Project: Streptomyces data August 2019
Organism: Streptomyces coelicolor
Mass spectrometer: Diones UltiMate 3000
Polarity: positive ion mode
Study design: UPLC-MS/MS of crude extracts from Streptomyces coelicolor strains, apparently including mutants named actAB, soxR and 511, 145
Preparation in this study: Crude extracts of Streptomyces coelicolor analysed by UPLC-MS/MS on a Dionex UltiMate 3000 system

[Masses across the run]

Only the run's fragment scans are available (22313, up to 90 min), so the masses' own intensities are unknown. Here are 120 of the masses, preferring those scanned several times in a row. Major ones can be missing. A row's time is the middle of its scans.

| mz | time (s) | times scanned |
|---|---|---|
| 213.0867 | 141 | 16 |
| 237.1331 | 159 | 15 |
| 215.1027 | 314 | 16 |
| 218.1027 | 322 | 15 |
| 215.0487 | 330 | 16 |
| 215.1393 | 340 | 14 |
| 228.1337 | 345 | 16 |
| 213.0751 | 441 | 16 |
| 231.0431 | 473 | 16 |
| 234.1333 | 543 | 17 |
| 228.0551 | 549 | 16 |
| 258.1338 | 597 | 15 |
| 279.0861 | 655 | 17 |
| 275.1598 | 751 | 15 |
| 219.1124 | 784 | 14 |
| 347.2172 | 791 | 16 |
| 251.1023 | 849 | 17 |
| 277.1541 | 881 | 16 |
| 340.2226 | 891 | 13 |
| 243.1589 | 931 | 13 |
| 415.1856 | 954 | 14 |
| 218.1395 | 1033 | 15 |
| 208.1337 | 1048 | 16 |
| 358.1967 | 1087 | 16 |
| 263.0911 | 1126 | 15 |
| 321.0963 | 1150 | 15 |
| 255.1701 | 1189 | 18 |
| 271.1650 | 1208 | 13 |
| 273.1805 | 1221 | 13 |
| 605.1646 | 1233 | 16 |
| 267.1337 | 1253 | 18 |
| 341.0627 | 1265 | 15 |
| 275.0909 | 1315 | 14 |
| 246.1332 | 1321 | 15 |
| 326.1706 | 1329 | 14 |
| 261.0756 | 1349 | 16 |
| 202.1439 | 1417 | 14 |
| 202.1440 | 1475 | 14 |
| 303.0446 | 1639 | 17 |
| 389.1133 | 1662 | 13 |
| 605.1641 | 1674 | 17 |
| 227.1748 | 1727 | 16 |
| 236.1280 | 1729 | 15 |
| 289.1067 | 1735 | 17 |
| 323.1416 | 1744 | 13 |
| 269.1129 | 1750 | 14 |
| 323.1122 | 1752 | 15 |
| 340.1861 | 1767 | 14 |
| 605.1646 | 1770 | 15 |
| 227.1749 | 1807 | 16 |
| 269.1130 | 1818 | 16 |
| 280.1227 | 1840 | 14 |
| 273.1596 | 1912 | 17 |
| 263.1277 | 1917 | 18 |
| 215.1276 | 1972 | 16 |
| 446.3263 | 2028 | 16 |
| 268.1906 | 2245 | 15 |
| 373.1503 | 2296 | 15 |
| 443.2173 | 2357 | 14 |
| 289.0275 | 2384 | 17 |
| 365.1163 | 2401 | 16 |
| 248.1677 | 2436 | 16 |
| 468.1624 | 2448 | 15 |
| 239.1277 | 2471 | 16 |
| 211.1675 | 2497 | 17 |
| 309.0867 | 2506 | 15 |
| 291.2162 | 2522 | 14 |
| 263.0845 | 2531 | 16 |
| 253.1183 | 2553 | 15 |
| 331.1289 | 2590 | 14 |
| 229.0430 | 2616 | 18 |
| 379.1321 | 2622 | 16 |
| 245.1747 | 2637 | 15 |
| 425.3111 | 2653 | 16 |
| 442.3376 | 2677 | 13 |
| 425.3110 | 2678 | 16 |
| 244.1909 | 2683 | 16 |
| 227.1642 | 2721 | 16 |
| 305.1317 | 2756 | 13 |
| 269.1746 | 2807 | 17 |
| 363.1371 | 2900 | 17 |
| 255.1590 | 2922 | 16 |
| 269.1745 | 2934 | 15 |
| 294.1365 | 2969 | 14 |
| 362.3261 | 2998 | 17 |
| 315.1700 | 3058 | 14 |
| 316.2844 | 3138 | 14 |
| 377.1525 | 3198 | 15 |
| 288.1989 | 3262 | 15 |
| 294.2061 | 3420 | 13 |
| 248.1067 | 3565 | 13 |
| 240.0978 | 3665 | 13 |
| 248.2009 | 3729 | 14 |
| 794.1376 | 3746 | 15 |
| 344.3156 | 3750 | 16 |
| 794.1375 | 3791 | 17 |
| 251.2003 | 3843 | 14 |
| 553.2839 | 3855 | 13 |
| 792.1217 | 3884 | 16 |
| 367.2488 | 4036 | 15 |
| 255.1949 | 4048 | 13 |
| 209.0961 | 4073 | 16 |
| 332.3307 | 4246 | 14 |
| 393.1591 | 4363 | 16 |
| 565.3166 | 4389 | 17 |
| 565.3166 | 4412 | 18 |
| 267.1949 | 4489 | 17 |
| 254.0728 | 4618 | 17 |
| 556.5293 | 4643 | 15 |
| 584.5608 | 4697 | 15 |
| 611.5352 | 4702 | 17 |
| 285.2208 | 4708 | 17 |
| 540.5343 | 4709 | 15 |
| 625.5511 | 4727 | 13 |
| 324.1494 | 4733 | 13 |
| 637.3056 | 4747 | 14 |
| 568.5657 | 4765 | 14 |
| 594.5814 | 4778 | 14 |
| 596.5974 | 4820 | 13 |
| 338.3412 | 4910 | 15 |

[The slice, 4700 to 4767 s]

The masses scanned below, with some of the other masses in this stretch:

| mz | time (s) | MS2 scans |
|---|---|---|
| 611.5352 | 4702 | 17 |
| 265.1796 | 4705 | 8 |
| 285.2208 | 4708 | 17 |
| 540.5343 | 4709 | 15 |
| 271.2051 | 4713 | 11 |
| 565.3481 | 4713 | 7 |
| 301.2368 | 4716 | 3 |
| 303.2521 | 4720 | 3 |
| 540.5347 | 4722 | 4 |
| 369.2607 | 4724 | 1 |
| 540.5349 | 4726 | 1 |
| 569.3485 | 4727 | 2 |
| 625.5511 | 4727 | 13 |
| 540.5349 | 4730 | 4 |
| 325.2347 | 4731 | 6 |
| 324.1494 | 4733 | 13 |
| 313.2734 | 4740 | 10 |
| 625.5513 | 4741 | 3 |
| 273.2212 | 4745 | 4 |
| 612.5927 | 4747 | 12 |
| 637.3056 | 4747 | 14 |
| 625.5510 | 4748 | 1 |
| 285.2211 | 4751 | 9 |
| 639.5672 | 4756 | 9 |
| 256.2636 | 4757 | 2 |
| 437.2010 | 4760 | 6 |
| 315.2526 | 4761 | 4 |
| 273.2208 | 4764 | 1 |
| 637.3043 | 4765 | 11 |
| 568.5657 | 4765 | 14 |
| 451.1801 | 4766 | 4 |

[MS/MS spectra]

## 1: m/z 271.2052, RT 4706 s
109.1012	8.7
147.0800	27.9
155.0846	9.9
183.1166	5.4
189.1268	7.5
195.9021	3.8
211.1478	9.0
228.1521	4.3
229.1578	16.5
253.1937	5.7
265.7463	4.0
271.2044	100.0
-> The ion is C19H27O+. Confidence 1.00.
Fragment ions:
  109.1012 C8H13+
  147.0800 C10H11O+
  155.0846 C12H11+
  183.1166 C14H15+ (C5H12O lost)
  189.1268 C13H17O+ (C6H10 lost)
  211.1478 C16H19+ (C3H8O lost)
  229.1578 C16H21O+ (C3H6 lost)
  253.1937 C19H25+ (H2O lost)
  271.2044 precursor

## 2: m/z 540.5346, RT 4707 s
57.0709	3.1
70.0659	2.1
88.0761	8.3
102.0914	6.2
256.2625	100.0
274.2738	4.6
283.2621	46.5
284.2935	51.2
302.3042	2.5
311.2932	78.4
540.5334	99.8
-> The ion is C34H70NO3+. Confidence 0.99.
Fragment ions:
  88.0761 C4H10NO+
  102.0914 C5H12NO+
  256.2625 C16H34NO+
  274.2738 C16H36NO2+
  283.2621 C18H35O2+
  284.2935 C18H38NO+
  311.2932 C20H39O2+
  540.5334 precursor

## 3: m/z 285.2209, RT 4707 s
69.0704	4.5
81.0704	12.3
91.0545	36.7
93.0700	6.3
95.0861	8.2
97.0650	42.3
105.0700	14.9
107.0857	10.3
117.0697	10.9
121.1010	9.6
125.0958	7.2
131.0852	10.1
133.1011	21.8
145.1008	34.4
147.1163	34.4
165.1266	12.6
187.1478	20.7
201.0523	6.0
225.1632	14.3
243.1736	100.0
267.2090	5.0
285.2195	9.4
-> The ion is C20H29O+. Confidence 0.99. Class: Prenol lipids.
Fragment ions:
  69.0704 C5H9+
  81.0704 C6H9+
  91.0545 C7H7+
  93.0700 C7H9+
  95.0861 C7H11+
  97.0650 C6H9O+
  105.0700 C8H9+
  107.0857 C8H11+
  117.0697 C9H9+
  121.1010 C9H13+
  125.0958 C8H13O+
  131.0852 C10H11+
  133.1011 C10H13+
  145.1008 C11H13+
  147.1163 C11H15+
  165.1266 C11H17O+
  187.1478 C14H19+ (C6H10O lost)
  225.1632 C17H21+ (C3H8O lost)
  243.1736 C17H23O+ (C3H6 lost)
  267.2090 C20H27+ (H2O lost)
  285.2195 precursor

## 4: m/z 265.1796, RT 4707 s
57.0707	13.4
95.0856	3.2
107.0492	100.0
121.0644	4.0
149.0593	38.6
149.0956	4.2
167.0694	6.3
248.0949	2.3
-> C16H25O3+; most likely C16H24O3 as [M+H]+. No structure assigned. Confidence 0.98.
Fragment ions:
  57.0707 C4H9+
  107.0492 C7H7O+
  149.0593 C9H9O2+
  149.0956 C10H13O+
  167.0694 C9H11O3+ (C7H14 lost)
Possible structures for C16H24O3 [M+H]+ (probability):
  CCCCCCCOC(=O)CCc1ccc(O)cc1 (in silico) (0.07)
  propyl 3-(3-tert-butyl-4-hydroxyphenyl)propanoate, CCCOC(=O)CCc1ccc(O)c(C(C)(C)C)c1 (0.04)
  not listed (0.89)

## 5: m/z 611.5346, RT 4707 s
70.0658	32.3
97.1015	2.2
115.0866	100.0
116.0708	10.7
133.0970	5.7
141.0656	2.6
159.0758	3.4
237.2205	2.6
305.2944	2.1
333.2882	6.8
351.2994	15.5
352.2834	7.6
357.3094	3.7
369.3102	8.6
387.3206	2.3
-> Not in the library, but it fragments like a known compound (CCCCCCCCCCCCCCC(=O)OC(CCCCCCC)CCCCCCC(=O)NC(CCCN)C(=O)O) offset by +14.0157 = +CH2. Likely C36H70N2O5, observed as [M+H]+. Reads as one more CH2 (methylated form or homolog). The scaffold is a hypothesis.
Fragment ions:
  70.0658 C4H8N+
  115.0866 C5H11N2O+
  116.0708 C5H10NO2+
  133.0970 C5H13N2O2+
  141.0656 C6H9N2O2+
  159.0758 C6H11N2O3+
  237.2205 C16H29O+
  333.2882 C21H37N2O+
  351.2994 C21H39N2O2+
  352.2834 C21H38NO3+
  357.3094 C20H41N2O3+
  369.3102 C21H41N2O3+
  387.3206 C21H43N2O4+

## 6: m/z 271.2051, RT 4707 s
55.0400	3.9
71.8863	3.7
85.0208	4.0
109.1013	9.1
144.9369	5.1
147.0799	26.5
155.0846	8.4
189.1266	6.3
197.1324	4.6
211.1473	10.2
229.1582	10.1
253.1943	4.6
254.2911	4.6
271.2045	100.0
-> The ion is C19H27O+. Confidence 1.00.
Fragment ions:
  109.1013 C8H13+
  147.0799 C10H11O+
  155.0846 C12H11+
  189.1266 C13H17O+ (C6H10 lost)
  197.1324 C15H17+ (C4H10O lost)
  211.1473 C16H19+ (C3H8O lost)
  229.1582 C16H21O+ (C3H6 lost)
  253.1943 C19H25+ (H2O lost)
  271.2045 precursor

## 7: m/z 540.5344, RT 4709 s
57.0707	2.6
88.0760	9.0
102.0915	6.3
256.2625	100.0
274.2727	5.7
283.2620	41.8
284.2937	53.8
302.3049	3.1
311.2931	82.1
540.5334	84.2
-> The ion is C34H70NO3+. Confidence 0.99.
Fragment ions:
  88.0760 C4H10NO+
  102.0915 C5H12NO+
  256.2625 C16H34NO+
  274.2727 C16H36NO2+
  283.2620 C18H35O2+
  284.2937 C18H38NO+
  311.2931 C20H39O2+
  540.5334 precursor

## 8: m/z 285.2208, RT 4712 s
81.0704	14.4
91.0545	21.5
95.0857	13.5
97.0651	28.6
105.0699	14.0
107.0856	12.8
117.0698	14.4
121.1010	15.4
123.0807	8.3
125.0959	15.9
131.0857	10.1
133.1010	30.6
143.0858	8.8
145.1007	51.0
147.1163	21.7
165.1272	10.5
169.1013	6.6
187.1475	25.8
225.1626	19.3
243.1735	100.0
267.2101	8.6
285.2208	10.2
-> The ion is C20H29O+. Confidence 0.99. Class: Prenol lipids.
Fragment ions:
  81.0704 C6H9+
  91.0545 C7H7+
  95.0857 C7H11+
  97.0651 C6H9O+
  105.0699 C8H9+
  107.0856 C8H11+
  117.0698 C9H9+
  121.1010 C9H13+
  123.0807 C8H11O+
  125.0959 C8H13O+
  131.0857 C10H11+
  133.1010 C10H13+
  143.0858 C11H11+
  145.1007 C11H13+
  147.1163 C11H15+
  165.1272 C11H17O+
  169.1013 C13H13+
  187.1475 C14H19+ (C6H10O lost)
  225.1626 C17H21+ (C3H8O lost)
  243.1735 C17H23O+ (C3H6 lost)
  267.2101 C20H27+ (H2O lost)
  285.2208 precursor

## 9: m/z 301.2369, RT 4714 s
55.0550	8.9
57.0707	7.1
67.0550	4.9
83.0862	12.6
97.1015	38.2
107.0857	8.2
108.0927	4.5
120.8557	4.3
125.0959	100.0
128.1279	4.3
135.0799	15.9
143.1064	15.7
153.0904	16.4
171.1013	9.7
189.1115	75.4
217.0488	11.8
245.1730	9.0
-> C17H33O4+; most likely C17H32O4 as [M+H]+. No structure assigned. Confidence 0.98. Class: Fatty Acyls.
Fragment ions:
  55.0550 C4H7+
  57.0707 C4H9+
  67.0550 C5H7+
  83.0862 C6H11+
  97.1015 C7H13+
  107.0857 C8H11+
  125.0959 C8H13O+
  135.0799 C9H11O+
  143.1064 C8H15O2+
  153.0904 C9H13O2+
  171.1013 C9H15O3+
  189.1115 C9H17O4+
  245.1730 C13H25O4+ (C4H8 lost)
Possible structures for C17H32O4 [M+H]+ (probability):
  Dibutyl nonanedioate, CCCCOC(=O)CCCCCCCC(=O)OCCCC (0.09)
  bis(2-methylpropyl) nonanedioate, CC(C)COC(=O)CCCCCCCC(=O)OCC(C)C (0.04)
  not listed (0.87)

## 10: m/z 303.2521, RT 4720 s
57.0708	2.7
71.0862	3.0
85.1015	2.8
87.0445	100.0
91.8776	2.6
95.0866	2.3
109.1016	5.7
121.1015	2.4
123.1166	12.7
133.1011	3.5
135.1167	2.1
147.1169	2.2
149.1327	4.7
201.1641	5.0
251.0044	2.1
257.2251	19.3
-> C17H35O4+; most likely C17H34O4 as [M+H]+. No structure assigned. Confidence 0.80.
Fragment ions:
  87.0445 C4H7O2+
  109.1016 C8H13+
  123.1166 C9H15+
  149.1327 C11H17+
  201.1641 C15H21+
Possible structures for C17H34O4 [M+H]+ (probability):
  CCCCCCCCCCCOCCOCCOC(C)=O (in silico) (0.16)
  not listed (0.84)

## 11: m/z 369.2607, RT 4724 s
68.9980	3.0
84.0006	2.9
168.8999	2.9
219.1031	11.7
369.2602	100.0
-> Tentative composition C19H38NaO5+. Another ion of the same compound would help confirm this.

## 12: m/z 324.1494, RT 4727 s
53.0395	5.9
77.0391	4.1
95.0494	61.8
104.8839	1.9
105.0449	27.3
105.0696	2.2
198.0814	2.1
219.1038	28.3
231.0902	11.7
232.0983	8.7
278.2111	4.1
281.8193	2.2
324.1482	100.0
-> The ion is C22H18N3+. Confidence 0.99.
Fragment ions:
  77.0391 C6H5+
  105.0449 C6H5N2+
  219.1038 C16H13N+•
  231.0902 C16H11N2+ (C6H7N lost)
  232.0983 C16H12N2+•
  324.1482 precursor

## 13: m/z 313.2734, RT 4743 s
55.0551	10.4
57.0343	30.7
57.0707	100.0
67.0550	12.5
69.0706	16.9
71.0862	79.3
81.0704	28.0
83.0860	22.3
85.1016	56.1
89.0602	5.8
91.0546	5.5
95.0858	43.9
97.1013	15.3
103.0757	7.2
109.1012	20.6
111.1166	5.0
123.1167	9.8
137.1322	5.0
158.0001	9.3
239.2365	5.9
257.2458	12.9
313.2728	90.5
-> The ion is C19H37O3+. Confidence 1.00. Class: Glycerolipids.
Fragment ions:
  55.0551 C4H7+
  57.0343 C3H5O+
  57.0707 C4H9+
  67.0550 C5H7+
  69.0706 C5H9+
  71.0862 C5H11+
  81.0704 C6H9+
  83.0860 C6H11+
  85.1016 C6H13+
  91.0546 C7H7+
  95.0858 C7H11+
  97.1013 C7H13+
  103.0757 C5H11O2+
  109.1012 C8H13+
  111.1166 C8H15+
  123.1167 C9H15+
  137.1322 C10H17+
  239.2365 C16H31O+ (C3H6O2 lost)
  257.2458 C16H33O2+ (C3H4O lost)
  313.2728 precursor

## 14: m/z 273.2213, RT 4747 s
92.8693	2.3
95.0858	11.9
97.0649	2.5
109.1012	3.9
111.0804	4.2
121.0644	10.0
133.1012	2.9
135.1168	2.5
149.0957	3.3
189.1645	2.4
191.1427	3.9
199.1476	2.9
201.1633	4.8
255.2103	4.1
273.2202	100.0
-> C19H29O+; most likely C19H28O as [M+H]+. No structure assigned. Confidence 0.83.
Fragment ions:
  95.0858 C7H11+
  97.0649 C6H9O+
  109.1012 C8H13+
  111.0804 C7H11O+
  121.0644 C8H9O+
  133.1012 C10H13+
  135.1168 C10H15+
  149.0957 C10H13O+
  189.1645 C14H21+ (C5H8O lost)
  191.1427 C13H19O+ (C6H10 lost)
  199.1476 C15H19+ (C4H10O lost)
  201.1633 C15H21+ (C4H8O lost)
  255.2103 C19H27+ (H2O lost)
  273.2202 precursor
Possible structures for C19H28O [M+H]+ (probability):
  C=C1CCCC2(C)CCC34C(C)C(=O)CC3(C)CCC124 (0.10)
  CC1=C2CC3CCC(C4CCCC4)C2(CC1=O)C3(C)C (0.07)
  C=CC1(C)C=C2CCC3C(C)C(=O)CCC3(C)C2CC1 (0.05)
  CC12CCC=CC1=CCC1C2CCC2(C)C(O)CCC12 (0.04)
  not listed (0.74)

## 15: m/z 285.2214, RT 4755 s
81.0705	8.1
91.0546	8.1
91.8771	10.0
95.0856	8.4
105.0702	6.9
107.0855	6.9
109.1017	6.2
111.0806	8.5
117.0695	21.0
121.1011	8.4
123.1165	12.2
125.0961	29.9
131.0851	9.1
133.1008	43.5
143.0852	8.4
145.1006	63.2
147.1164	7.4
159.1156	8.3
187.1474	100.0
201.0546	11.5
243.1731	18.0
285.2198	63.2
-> The ion is C20H29O+. Confidence 1.00. Class: Prenol lipids.
Fragment ions:
  81.0705 C6H9+
  91.0546 C7H7+
  95.0856 C7H11+
  105.0702 C8H9+
  107.0855 C8H11+
  109.1017 C8H13+
  111.0806 C7H11O+
  117.0695 C9H9+
  121.1011 C9H13+
  123.1165 C9H15+
  125.0961 C8H13O+
  131.0851 C10H11+
  133.1008 C10H13+
  143.0852 C11H11+
  145.1006 C11H13+
  147.1164 C11H15+
  159.1156 C12H15+
  187.1474 C14H19+ (C6H10O lost)
  243.1731 C17H23O+ (C3H6 lost)
  285.2198 precursor

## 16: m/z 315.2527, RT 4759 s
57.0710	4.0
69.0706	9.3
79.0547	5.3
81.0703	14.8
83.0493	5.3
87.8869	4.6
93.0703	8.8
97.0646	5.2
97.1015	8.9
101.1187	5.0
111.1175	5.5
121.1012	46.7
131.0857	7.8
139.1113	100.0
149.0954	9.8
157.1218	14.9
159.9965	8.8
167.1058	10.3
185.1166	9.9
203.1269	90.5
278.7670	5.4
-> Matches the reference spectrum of Dibutyl sebacate. Formula C18H34O4, ion [M+H]+, structure CCCCOC(=O)CCCCCCCCC(=O)OCCCC. Class: Lipids and lipid-like molecules / Fatty Acyls.
Fragment ions:
  69.0706 C5H9+
  79.0547 C6H7+
  81.0703 C6H9+
  83.0493 C5H7O+
  93.0703 C7H9+
  97.0646 C6H9O+
  97.1015 C7H13+
  111.1175 C8H15+
  121.1012 C9H13+
  131.0857 C10H11+
  139.1113 C9H15O+
  149.0954 C10H13O+
  157.1218 C9H17O2+ from *CCCCC(=O)OCCCC
  167.1058 C10H15O2+
  185.1166 C10H17O3+
  203.1269 C10H19O4+

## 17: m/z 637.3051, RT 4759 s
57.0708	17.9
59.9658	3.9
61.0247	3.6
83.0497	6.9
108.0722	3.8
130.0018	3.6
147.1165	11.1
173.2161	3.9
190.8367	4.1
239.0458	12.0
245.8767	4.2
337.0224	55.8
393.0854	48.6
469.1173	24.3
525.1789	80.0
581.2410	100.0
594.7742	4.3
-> Tentatively CC(C)(C)c1ccc(OP2(=O)OCC3(CO2)COP(=O)(Oc2ccc(C(C)(C)C)cc2C(C)(C)C)OC3)c(C(C)(C)C)c1 (C33H50O8P2, [M+H]+). Confidence 0.65. Class: Organic phosphoric acids and derivatives.
Fragment ions:
  57.0708 C4H9+
  83.0497 C5H7O+
  147.1165 C11H15+
  239.0458 C11H12O4P+
  337.0224 C11H15O8P2+
  393.0854 C15H23O8P2+
  469.1173 C21H27O8P2+
  525.1789 C25H35O8P2+
  581.2410 C29H43O8P2+ (C4H8 lost)
Possible structures for C33H50O8P2 [M+H]+ (probability):
  CC(C)(C)c1ccc(OP2(=O)OCC3(CO2)COP(=O)(Oc2ccc(C(C)(C)C)cc2C(C)(C)C)OC3)c(C(C)(C)C)c1 (0.65)
  not listed (0.35)

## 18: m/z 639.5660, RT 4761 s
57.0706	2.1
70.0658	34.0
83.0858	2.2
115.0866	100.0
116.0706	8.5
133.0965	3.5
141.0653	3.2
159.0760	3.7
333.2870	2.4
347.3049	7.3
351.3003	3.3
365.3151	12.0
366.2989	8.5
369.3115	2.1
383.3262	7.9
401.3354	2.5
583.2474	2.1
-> C38H75N2O5+; most likely C38H74N2O5 as [M+H]+. No structure assigned. Confidence 0.96. Class: Carboxylic acids and derivatives.
Fragment ions:
  70.0658 C4H8N+
  115.0866 C5H11N2O+
  116.0706 C5H10NO2+
  347.3049 C22H39N2O+
  365.3151 C22H41N2O2+
  366.2989 C22H40NO3+
  383.3262 C22H43N2O3+
Possible structures for C38H74N2O5 [M+H]+ (probability):
  CCCCCCCCCCCCCCCCC(=O)OC(CCCCCCCCCCCCC)CC(=O)NC(CCCN)C(=O)O (in silico) (0.08)
  CCCCCCCCCCCCCCCCC(=O)OC(CCCCCCCC)CCCCCCC(=O)NC(CCCN)C(=O)O (0.03)
  CC(C)CCCCCCCCCCCCCC(=O)OC(CCCCCCCCCCC(C)C)CC(=O)NC(CCCN)C(=O)O (in silico) (0.03)
  not listed (0.86)

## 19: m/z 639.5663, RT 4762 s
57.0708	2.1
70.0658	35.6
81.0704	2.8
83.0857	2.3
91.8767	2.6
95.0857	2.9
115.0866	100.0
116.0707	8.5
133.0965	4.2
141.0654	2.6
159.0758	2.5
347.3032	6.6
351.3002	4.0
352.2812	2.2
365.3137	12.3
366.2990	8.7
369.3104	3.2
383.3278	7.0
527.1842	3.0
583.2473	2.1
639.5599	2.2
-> C38H75N2O5+; most likely C38H74N2O5 as [M+H]+. No structure assigned. Confidence 0.96. Class: Carboxylic acids and derivatives.
Fragment ions:
  70.0658 C4H8N+
  115.0866 C5H11N2O+
  116.0707 C5H10NO2+
  133.0965 C5H13N2O2+
  347.3032 C22H39N2O+
  351.3002 C21H39N2O2+
  365.3137 C22H41N2O2+
  366.2990 C22H40NO3+
  383.3278 C22H43N2O3+
  639.5599 precursor
Possible structures for C38H74N2O5 [M+H]+ (probability):
  CCCCCCCCCCCCCCCCC(=O)OC(CCCCCCCCCCCCC)CC(=O)NC(CCCN)C(=O)O (in silico) (0.08)
  CCCCCCCCCCCCCCCCC(=O)OC(CCCCCCCC)CCCCCCC(=O)NC(CCCN)C(=O)O (0.03)
  CC(C)CCCCCCCCCCCCCC(=O)OC(CCCCCCCCCCC(C)C)CC(=O)NC(CCCN)C(=O)O (in silico) (0.03)
  not listed (0.86)

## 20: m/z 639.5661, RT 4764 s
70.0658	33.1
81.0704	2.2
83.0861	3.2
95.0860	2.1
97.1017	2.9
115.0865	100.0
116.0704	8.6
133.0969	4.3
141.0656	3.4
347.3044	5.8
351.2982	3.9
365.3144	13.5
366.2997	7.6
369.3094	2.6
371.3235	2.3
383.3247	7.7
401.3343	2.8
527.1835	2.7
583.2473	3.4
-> C38H75N2O5+; most likely C38H74N2O5 as [M+H]+. No structure assigned. Confidence 0.96. Class: Carboxylic acids and derivatives.
Fragment ions:
  70.0658 C4H8N+
  115.0865 C5H11N2O+
  116.0704 C5H10NO2+
  133.0969 C5H13N2O2+
  347.3044 C22H39N2O+
  365.3144 C22H41N2O2+
  366.2997 C22H40NO3+
  383.3247 C22H43N2O3+
Possible structures for C38H74N2O5 [M+H]+ (probability):
  CCCCCCCCCCCCCCCCC(=O)OC(CCCCCCCCCCCCC)CC(=O)NC(CCCN)C(=O)O (in silico) (0.08)
  CCCCCCCCCCCCCCCCC(=O)OC(CCCCCCCC)CCCCCCC(=O)NC(CCCN)C(=O)O (0.03)
  CC(C)CCCCCCCCCCCCCC(=O)OC(CCCCCCCCCCC(C)C)CC(=O)NC(CCCN)C(=O)O (in silico) (0.03)
  not listed (0.86)

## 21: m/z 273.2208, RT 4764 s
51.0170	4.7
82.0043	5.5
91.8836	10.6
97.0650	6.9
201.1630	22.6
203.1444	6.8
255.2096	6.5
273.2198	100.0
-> Tentative composition C19H29O+. Confidence 0.85.
Fragment ions:
  97.0650 C6H9O+
  201.1630 C15H21+ (C4H8O lost)
  255.2096 C19H27+ (H2O lost)
  273.2198 precursor
Possible structures for C19H28O [M+H]+ (probability):
  CC12CCCC=C1C=CC1C2CCC2(C)C(O)CCC12 (0.07)
  2-Androstenone, CC12CCC3C(CCC4CC=CCC43C)C1CCC2=O (0.03)
  CCC12CCC3C4CCCC=C4CCC3C1CCC2=O (0.03)
  not listed (0.87)

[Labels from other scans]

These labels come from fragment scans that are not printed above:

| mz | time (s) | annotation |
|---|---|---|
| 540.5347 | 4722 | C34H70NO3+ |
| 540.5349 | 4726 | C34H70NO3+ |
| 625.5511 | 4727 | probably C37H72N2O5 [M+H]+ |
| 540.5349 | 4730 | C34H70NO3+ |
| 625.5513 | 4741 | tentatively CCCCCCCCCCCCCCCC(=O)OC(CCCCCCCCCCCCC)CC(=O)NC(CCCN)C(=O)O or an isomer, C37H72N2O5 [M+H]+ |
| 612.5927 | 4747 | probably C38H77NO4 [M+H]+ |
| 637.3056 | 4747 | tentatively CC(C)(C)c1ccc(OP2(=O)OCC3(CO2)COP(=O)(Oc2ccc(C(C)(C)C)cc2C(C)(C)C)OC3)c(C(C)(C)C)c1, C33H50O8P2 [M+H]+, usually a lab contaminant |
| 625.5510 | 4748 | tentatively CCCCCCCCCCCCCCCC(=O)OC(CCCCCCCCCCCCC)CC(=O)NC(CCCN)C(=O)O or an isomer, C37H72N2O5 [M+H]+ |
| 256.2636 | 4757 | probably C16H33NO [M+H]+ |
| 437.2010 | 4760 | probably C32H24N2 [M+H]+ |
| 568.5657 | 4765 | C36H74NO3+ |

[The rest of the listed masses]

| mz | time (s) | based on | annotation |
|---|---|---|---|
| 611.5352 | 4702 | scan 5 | probably C36H70N2O5 [M+H]+ |
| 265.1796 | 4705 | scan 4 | probably C16H24O3 [M+H]+ |
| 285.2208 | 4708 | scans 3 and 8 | C20H29O+ |
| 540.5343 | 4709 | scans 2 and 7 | C34H70NO3+ |
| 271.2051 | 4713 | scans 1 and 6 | C19H27O+ |
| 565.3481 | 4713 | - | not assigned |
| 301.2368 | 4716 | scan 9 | probably C17H32O4 [M+H]+ |
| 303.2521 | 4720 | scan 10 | probably C17H34O4 [M+H]+ |
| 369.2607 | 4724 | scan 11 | tentatively C19H38NaO5+ |
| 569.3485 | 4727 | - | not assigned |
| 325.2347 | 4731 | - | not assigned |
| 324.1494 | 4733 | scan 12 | C22H18N3+ |
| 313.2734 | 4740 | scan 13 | C19H37O3+ |
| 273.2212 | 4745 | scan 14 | probably C19H28O [M+H]+ |
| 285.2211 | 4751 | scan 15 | C20H29O+ |
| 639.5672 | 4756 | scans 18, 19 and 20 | probably C38H74N2O5 [M+H]+ |
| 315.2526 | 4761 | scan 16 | putatively Dibutyl sebacate, C18H34O4 [M+H]+, usually a lab contaminant |
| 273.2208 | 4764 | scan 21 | tentatively C19H29O+ |
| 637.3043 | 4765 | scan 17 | tentatively CC(C)(C)c1ccc(OP2(=O)OCC3(CO2)COP(=O)(Oc2ccc(C(C)(C)C)cc2C(C)(C)C)OC3)c(C(C)(C)C)c1, C33H50O8P2 [M+H]+, usually a lab contaminant |
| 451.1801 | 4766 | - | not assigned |